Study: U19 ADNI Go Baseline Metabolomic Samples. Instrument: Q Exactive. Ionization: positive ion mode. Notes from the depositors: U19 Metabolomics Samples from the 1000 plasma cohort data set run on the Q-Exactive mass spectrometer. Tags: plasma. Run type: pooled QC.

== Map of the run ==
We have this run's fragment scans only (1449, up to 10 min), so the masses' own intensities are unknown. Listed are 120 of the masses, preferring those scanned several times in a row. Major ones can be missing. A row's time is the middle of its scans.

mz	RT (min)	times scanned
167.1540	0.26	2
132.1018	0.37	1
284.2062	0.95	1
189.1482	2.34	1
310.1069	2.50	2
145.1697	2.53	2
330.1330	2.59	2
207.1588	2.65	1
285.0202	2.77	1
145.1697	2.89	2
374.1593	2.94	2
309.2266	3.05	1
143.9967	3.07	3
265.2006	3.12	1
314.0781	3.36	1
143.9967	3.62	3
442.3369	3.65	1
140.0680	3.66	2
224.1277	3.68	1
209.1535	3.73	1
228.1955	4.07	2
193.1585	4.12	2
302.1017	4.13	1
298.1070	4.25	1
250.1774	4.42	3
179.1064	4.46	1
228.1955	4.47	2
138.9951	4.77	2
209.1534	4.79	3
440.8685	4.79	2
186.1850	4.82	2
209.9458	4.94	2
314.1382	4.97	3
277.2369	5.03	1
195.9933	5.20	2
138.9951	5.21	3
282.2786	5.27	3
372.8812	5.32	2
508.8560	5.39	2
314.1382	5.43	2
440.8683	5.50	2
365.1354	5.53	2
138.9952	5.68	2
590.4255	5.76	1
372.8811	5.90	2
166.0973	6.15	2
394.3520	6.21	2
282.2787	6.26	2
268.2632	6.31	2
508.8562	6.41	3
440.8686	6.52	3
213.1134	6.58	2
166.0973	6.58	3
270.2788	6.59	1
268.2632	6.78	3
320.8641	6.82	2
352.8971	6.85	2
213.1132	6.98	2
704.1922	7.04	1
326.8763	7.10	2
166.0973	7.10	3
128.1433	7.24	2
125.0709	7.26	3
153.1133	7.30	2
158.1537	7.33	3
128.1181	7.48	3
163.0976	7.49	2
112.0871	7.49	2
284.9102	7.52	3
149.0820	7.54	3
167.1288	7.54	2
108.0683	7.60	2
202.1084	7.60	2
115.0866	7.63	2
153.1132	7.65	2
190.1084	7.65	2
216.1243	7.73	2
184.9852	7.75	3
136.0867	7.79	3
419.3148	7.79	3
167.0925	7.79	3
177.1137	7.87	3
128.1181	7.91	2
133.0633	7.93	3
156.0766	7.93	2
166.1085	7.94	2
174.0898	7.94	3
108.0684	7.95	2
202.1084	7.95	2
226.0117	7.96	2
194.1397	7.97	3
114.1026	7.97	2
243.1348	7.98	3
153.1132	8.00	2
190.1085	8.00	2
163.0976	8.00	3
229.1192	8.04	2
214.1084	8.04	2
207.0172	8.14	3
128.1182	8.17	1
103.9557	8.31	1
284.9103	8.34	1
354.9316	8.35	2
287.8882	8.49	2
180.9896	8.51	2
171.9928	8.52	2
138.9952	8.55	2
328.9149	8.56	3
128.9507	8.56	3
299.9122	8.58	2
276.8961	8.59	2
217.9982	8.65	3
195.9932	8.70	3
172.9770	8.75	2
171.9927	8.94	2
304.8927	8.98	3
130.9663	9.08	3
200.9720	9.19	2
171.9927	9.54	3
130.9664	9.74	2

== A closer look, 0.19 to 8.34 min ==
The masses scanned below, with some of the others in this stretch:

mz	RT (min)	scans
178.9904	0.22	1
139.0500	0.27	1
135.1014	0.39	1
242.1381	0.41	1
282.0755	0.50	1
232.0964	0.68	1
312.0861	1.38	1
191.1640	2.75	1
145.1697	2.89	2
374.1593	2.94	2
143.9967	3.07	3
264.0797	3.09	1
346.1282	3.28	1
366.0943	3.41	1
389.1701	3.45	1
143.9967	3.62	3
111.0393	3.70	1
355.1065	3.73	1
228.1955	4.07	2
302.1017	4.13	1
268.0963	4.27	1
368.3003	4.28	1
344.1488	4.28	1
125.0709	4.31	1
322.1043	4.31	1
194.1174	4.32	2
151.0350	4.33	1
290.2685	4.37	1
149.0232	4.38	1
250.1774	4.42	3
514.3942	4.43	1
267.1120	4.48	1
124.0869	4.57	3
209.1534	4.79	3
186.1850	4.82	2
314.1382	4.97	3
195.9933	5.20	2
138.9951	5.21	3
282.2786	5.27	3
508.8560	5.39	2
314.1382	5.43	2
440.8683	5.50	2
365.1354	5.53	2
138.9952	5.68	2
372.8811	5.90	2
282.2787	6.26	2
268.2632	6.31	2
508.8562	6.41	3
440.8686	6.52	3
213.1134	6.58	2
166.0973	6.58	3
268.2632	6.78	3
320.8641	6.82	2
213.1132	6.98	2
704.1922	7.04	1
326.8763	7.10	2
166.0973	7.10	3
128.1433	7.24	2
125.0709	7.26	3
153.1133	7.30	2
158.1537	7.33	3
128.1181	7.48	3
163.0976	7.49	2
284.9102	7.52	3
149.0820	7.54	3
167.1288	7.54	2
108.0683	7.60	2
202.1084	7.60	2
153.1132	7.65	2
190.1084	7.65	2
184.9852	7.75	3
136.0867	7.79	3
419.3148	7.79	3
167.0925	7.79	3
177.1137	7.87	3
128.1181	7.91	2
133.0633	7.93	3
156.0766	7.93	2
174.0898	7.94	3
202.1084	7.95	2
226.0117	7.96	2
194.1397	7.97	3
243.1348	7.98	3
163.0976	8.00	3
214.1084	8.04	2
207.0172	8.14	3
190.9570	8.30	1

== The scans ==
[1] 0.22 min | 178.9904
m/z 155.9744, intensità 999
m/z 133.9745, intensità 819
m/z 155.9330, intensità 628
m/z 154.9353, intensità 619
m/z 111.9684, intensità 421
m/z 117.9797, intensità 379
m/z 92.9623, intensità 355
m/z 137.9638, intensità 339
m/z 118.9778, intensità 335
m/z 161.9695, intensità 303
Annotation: Likely inorganic or metal-containing ion.

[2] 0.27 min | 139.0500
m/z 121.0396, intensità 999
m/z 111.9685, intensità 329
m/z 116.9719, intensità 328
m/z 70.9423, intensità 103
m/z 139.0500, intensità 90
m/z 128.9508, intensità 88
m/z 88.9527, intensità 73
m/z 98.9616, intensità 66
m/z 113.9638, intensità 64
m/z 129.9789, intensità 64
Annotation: C6H7N2O2+; most likely C6H6N2O2 as [M+H]+. No structure assigned.
Chance of each structure for C6H6N2O2 [M+H]+:
- Urocanic acid, O=C(O)C=Cc1cnc[nH]1 0.38
- 2-aminonicotinic acid, Nc1ncccc1C(=O)O 0.14
- not listed 0.48
Annotated peaks:
- 121.0396 C6H5N2O+ (loss of H2O)
- 139.0500 precursor

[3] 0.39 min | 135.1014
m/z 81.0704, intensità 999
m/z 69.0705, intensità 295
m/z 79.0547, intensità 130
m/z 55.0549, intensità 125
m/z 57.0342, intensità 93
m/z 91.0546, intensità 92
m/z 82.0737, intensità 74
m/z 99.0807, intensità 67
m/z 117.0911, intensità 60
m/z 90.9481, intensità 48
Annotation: C6H15O3+; most likely C6H14O3 as [M+H]+. No structure assigned.
Chance of each structure for C6H14O3 [M+H]+:
- Trimethylolpropane, CCC(CO)(CO)CO 0.27
- 1,2,6-Hexanetriol, OCCCCC(O)CO 0.13
- not listed 0.60
Annotated peaks:
- 55.0549 C4H7+
- 57.0342 C3H5O+
- 69.0705 C5H9+
- 81.0704 C6H9+ (loss of 3 H2O)
- 99.0807 C6H11O+ (loss of 2 H2O)
- 117.0911 C6H13O2+ (loss of H2O)

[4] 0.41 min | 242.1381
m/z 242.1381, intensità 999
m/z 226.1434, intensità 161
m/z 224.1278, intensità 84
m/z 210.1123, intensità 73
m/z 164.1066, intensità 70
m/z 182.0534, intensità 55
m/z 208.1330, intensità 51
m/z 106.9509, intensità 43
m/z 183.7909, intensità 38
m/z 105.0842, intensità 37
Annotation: Ion formula probably C12H20NO4+.

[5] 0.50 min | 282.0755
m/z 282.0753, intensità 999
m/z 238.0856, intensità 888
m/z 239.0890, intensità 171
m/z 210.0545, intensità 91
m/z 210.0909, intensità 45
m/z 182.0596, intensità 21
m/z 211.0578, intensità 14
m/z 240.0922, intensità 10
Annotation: C16H12NO4+; most likely C16H11NO4 as [M+H]+. No structure assigned.
Annotated peaks:
- 210.0545 C13H8NO2+ (loss of C3H4O2)
- 210.0909 C14H12NO+ (loss of C2O3)
- 238.0856 C15H12NO2+ (loss of CO2)
- 282.0753 precursor

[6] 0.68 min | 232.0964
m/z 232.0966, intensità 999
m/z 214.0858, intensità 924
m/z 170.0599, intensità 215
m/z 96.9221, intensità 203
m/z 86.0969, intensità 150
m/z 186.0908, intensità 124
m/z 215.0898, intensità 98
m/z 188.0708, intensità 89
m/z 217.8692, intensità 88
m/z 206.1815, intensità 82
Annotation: The ion is C13H14NO3+.
Annotated peaks:
- 170.0599 C11H8NO+ (loss of C2H6O2)
- 186.0908 C12H12NO+ (loss of CH2O2)
- 188.0708 C11H10NO2+ (loss of C2H4O)
- 214.0858 C13H12NO2+ (loss of H2O)
- 232.0966 precursor

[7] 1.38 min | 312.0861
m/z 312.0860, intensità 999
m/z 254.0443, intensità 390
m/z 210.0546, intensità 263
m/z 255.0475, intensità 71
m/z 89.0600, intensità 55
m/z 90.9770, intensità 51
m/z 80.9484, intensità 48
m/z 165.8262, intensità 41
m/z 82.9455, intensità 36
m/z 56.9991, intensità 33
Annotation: Ion formula probably C17H14NO5+. A better scan would help confirm this.
Chance of each structure for C17H13NO5 [M+H]+:
- Cc1ccc2oc3nc4c(cc3c(=O)c2c1)C(=O)OC(C)(C)O4 0.12
- COc1c(OC)c2c3c(nccc3c1OC)-c1oc(=O)ccc1-2 0.03
- not listed 0.85
Annotated peaks:
- 210.0546 C13H8NO2+
- 254.0443 C14H8NO4+ (loss of C3H6O)
- 312.0860 precursor

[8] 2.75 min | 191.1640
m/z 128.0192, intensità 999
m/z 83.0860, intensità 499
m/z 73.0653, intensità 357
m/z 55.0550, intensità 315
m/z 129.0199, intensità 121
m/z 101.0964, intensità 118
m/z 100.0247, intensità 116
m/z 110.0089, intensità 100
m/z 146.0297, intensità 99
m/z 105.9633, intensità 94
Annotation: C10H23O3+; most likely C10H22O3 as [M+H]+. No structure assigned. Much of the strong signal is not assigned to this ion.

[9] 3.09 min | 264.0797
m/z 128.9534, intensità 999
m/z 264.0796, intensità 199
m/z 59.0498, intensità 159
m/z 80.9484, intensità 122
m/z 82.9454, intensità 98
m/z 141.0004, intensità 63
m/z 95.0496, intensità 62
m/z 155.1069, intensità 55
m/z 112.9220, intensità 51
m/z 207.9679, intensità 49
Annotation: By mass alone: 95.0496 C6H7O+, 59.0498 C3H7O+. Formula: undetermined. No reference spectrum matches.

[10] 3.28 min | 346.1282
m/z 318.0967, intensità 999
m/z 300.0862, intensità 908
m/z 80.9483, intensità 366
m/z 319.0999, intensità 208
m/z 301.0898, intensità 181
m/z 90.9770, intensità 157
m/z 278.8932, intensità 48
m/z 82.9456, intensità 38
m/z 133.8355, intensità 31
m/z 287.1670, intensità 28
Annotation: C18H20NO6+; most likely C18H19NO6 as [M+H]+. No structure assigned. This ion alone may not settle the call.
Annotated peaks:
- 300.0862 C16H14NO5+ (loss of C2H6O)
- 318.0967 C16H16NO6+ (loss of C2H4)

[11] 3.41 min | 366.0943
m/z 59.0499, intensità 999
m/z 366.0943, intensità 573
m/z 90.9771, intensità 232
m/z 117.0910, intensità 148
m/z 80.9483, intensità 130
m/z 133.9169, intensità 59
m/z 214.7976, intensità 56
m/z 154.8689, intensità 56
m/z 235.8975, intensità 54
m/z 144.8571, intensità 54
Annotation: C18H17NNaO6+; most likely C18H17NO6 as [M+Na]+. No structure assigned. This ion alone may not settle the call.
Annotated peaks:
- 59.0499 C3H7O+
- 366.0943 precursor

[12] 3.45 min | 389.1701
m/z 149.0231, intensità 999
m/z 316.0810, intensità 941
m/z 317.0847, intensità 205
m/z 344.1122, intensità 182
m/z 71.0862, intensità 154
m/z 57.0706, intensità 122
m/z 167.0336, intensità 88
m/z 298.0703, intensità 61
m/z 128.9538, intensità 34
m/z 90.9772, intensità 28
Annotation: Mass differences fit C2H7N to 344.1122. By mass alone: 71.0862 C5H11+. Formula candidates: C20H25N2O6+ 0.42. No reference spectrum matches.

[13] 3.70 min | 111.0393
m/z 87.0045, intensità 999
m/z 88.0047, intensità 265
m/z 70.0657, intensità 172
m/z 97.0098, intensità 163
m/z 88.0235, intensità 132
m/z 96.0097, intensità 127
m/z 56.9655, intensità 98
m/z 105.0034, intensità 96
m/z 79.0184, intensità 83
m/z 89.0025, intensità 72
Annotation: Formula: undetermined. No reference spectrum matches.

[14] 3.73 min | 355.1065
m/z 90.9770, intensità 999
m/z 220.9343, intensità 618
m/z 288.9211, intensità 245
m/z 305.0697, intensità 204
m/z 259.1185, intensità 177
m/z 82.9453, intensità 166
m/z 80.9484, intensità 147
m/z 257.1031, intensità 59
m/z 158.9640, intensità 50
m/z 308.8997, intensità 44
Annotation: The ion is C14H19N4O5S+. A better scan would help confirm this. Much of the strong signal is not assigned to this ion.

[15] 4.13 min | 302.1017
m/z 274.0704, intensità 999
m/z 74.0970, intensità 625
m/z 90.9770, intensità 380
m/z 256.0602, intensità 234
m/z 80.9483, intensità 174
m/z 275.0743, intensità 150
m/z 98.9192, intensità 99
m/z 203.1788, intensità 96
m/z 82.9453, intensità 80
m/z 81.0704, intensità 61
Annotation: Ion formula probably C16H16NO5+.

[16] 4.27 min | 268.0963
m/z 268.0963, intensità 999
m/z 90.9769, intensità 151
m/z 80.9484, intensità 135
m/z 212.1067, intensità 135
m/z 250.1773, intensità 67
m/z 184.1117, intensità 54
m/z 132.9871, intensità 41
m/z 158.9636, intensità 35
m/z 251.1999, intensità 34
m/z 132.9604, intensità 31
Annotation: The ion is C16H14NO3+.

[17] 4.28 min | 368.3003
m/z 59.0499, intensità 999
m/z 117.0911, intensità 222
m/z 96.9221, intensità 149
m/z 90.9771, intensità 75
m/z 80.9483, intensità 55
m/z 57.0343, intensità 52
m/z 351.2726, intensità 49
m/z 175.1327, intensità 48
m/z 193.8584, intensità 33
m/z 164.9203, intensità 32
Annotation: By mass alone: 117.0911 C6H13O2+, 59.0499 C3H7O+. Formula: undetermined. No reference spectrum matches.

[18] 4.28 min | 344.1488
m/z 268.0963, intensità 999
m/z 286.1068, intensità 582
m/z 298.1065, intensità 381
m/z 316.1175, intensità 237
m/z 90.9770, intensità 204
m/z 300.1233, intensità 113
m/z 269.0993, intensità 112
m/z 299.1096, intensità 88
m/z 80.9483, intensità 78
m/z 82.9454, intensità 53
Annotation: C19H22NO5+; most likely C19H21NO5 as [M+H]+. No structure assigned.
Annotated peaks:
- 268.0963 C16H14NO3+ (loss of C3H8O2)
- 286.1068 C16H16NO4+ (loss of C3H6O)
- 300.1233 C17H18NO4+ (loss of C2H4O)
- 316.1175 C17H18NO5+ (loss of C2H4)

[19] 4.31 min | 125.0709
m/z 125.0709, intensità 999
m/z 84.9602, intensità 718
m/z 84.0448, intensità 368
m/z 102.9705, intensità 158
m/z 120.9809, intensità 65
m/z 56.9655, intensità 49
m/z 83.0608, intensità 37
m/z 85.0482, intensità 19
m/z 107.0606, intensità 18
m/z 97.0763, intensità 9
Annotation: Ion formula probably C6H9N2O+.

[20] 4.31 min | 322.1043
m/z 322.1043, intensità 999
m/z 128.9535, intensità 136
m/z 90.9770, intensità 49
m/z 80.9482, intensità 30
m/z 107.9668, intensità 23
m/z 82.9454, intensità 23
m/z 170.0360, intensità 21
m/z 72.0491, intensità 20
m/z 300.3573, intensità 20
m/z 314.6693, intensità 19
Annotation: The ion is C17H17NNaO4+. This ion alone may not settle the call.

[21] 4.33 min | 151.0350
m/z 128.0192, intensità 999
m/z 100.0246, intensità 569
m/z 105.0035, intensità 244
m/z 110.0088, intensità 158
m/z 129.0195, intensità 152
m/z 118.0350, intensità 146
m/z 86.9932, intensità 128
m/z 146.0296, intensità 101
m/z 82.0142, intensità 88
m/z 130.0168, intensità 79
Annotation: Reads as magnesium adduct ion (MgC5H7N2O2+).

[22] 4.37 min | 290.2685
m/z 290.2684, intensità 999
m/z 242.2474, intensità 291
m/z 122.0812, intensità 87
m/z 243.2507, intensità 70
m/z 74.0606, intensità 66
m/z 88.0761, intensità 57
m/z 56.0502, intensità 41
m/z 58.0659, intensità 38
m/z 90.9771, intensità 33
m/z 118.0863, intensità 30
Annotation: C16H36NO3+; most likely C16H35NO3 as [M+H]+. No structure assigned. Class: Organonitrogen compounds.
Chance of each structure for C16H35NO3 [M+H]+:
- N,N-bis(2-hydroxyethyl)dodecan-1-amine oxide, CCCCCCCCCCCC[N+]([O-])(CCO)CCO 0.49
- not listed 0.51
Annotated peaks:
- 56.0502 C3H6N+
- 58.0659 C3H8N+
- 74.0606 C3H8NO+
- 88.0761 C4H10NO+
- 118.0863 C5H12NO2+
- 122.0812 C4H12NO3+
- 242.2474 C15H32NO+ (loss of CH4O2)
- 290.2684 precursor

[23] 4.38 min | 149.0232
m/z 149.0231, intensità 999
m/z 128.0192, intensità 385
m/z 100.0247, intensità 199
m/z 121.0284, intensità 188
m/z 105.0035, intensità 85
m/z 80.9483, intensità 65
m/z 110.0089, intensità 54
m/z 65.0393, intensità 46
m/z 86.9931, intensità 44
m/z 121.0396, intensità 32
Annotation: The ion is C8H5O3+. May be an in-source fragment.

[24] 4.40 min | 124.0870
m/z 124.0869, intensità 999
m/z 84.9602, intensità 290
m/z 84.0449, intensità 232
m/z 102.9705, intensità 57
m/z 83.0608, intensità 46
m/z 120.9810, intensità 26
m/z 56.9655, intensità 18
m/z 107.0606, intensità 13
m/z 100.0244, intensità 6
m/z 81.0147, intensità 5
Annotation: Ion formula probably C6H10N3+. The call may need more than this one scan.

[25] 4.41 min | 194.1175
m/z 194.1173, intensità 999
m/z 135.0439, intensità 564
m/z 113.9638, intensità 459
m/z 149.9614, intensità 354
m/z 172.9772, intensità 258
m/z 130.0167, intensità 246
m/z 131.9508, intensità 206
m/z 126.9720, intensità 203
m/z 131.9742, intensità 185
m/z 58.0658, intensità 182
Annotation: The ion is C11H16NO2+. A better scan would help confirm this. Much of the strong signal is not assigned to this ion.

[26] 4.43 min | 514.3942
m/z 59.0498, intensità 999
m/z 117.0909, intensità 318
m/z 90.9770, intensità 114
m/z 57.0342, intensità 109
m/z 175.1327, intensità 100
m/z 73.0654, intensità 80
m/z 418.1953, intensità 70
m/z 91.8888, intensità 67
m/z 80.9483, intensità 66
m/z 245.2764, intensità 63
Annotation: By mass alone: 117.0909 C6H13O2+, 73.0654 C4H9O+, 59.0498 C3H7O+. Formula: undetermined. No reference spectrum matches.

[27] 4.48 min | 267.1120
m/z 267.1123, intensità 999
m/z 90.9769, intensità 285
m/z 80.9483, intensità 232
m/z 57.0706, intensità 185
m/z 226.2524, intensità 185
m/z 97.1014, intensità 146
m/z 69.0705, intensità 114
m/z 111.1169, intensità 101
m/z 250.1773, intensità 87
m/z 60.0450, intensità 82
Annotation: By mass alone: 111.1169 C8H15+, 97.1014 C7H13+, 69.0705 C5H9+, 60.0450 C2H6NO+, 57.0706 C4H9+. Formula: undetermined. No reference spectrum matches.

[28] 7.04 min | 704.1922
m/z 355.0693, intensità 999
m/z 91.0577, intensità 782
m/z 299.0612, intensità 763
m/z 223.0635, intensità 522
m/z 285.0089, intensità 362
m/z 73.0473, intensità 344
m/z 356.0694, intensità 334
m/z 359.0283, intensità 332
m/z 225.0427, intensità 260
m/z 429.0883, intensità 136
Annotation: Likely siloxane background ion.

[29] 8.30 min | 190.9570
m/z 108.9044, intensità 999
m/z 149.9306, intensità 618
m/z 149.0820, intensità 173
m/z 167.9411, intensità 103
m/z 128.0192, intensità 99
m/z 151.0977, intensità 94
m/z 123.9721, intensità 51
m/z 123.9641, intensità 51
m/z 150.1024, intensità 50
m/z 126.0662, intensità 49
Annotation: Formula: undetermined. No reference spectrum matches.

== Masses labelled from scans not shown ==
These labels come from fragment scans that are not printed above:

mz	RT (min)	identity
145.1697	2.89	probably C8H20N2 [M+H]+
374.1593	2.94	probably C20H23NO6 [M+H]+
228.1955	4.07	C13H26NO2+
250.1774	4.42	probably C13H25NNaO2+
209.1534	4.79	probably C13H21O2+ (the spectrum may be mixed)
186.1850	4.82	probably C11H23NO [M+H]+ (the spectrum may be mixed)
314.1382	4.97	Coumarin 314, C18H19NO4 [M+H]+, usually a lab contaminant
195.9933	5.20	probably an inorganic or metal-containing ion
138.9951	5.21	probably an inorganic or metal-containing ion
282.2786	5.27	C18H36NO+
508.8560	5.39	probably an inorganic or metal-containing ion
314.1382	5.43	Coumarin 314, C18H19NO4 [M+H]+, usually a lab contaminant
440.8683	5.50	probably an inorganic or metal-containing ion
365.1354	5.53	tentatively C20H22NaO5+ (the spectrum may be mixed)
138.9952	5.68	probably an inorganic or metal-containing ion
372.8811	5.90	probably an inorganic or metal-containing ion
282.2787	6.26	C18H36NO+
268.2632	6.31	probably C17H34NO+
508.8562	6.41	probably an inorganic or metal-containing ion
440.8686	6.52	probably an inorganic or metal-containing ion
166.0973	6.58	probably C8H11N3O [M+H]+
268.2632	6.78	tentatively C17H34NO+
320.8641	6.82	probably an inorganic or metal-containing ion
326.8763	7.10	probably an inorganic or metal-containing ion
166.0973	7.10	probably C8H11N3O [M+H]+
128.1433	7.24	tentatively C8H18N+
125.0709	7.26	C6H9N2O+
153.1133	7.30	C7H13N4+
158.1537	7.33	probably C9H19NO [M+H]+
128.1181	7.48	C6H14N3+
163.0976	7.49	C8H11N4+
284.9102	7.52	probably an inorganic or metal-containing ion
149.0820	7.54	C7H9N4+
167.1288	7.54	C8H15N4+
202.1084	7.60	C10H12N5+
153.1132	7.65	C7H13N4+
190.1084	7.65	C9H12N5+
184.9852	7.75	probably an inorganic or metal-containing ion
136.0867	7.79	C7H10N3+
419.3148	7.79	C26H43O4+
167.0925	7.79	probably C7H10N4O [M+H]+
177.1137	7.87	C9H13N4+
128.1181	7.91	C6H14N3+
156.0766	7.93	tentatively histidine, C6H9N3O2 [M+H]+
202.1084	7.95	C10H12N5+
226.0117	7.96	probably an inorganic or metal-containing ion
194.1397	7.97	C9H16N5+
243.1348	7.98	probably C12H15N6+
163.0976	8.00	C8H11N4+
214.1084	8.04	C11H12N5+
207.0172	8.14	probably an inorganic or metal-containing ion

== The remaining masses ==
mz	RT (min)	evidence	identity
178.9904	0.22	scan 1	probably an inorganic or metal-containing ion
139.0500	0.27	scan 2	probably C6H6N2O2 [M+H]+
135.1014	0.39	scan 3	probably C6H14O3 [M+H]+
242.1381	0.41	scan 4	tentatively C12H20NO4+
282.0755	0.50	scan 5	probably C16H11NO4 [M+H]+
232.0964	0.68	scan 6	C13H14NO3+
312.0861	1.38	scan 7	tentatively C17H14NO5+
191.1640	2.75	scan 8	probably C10H22O3 [M+H]+ (the spectrum may be mixed)
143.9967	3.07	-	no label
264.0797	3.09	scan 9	no label
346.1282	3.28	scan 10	probably C18H19NO6 [M+H]+
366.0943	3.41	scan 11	probably C18H17NO6 [M+Na]+
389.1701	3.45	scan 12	no label
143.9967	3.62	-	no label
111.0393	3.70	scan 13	no label
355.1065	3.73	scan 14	probably C14H19N4O5S+ (the spectrum may be mixed)
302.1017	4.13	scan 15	tentatively C16H16NO5+
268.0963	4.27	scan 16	probably C16H14NO3+
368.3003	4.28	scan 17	no label
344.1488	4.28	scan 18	probably C19H21NO5 [M+H]+
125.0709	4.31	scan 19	tentatively C6H9N2O+
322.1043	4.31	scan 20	probably C17H17NNaO4+
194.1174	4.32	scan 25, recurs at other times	probably C11H16NO2+ (the spectrum may be mixed) (perhaps background, or a peak's tail)
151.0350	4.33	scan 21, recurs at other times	probably a magnesium adduct ion (perhaps background, or a peak's tail)
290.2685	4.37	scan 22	probably C16H35NO3 [M+H]+
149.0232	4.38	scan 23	probably C8H5O3+
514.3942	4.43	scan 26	no label
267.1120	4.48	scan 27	no label
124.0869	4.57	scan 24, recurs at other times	tentatively C6H10N3+ (perhaps background, or a peak's tail)
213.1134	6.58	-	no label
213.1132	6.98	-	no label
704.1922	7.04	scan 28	probably a siloxane background ion
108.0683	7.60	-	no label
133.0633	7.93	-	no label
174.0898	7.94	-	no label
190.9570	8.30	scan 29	no label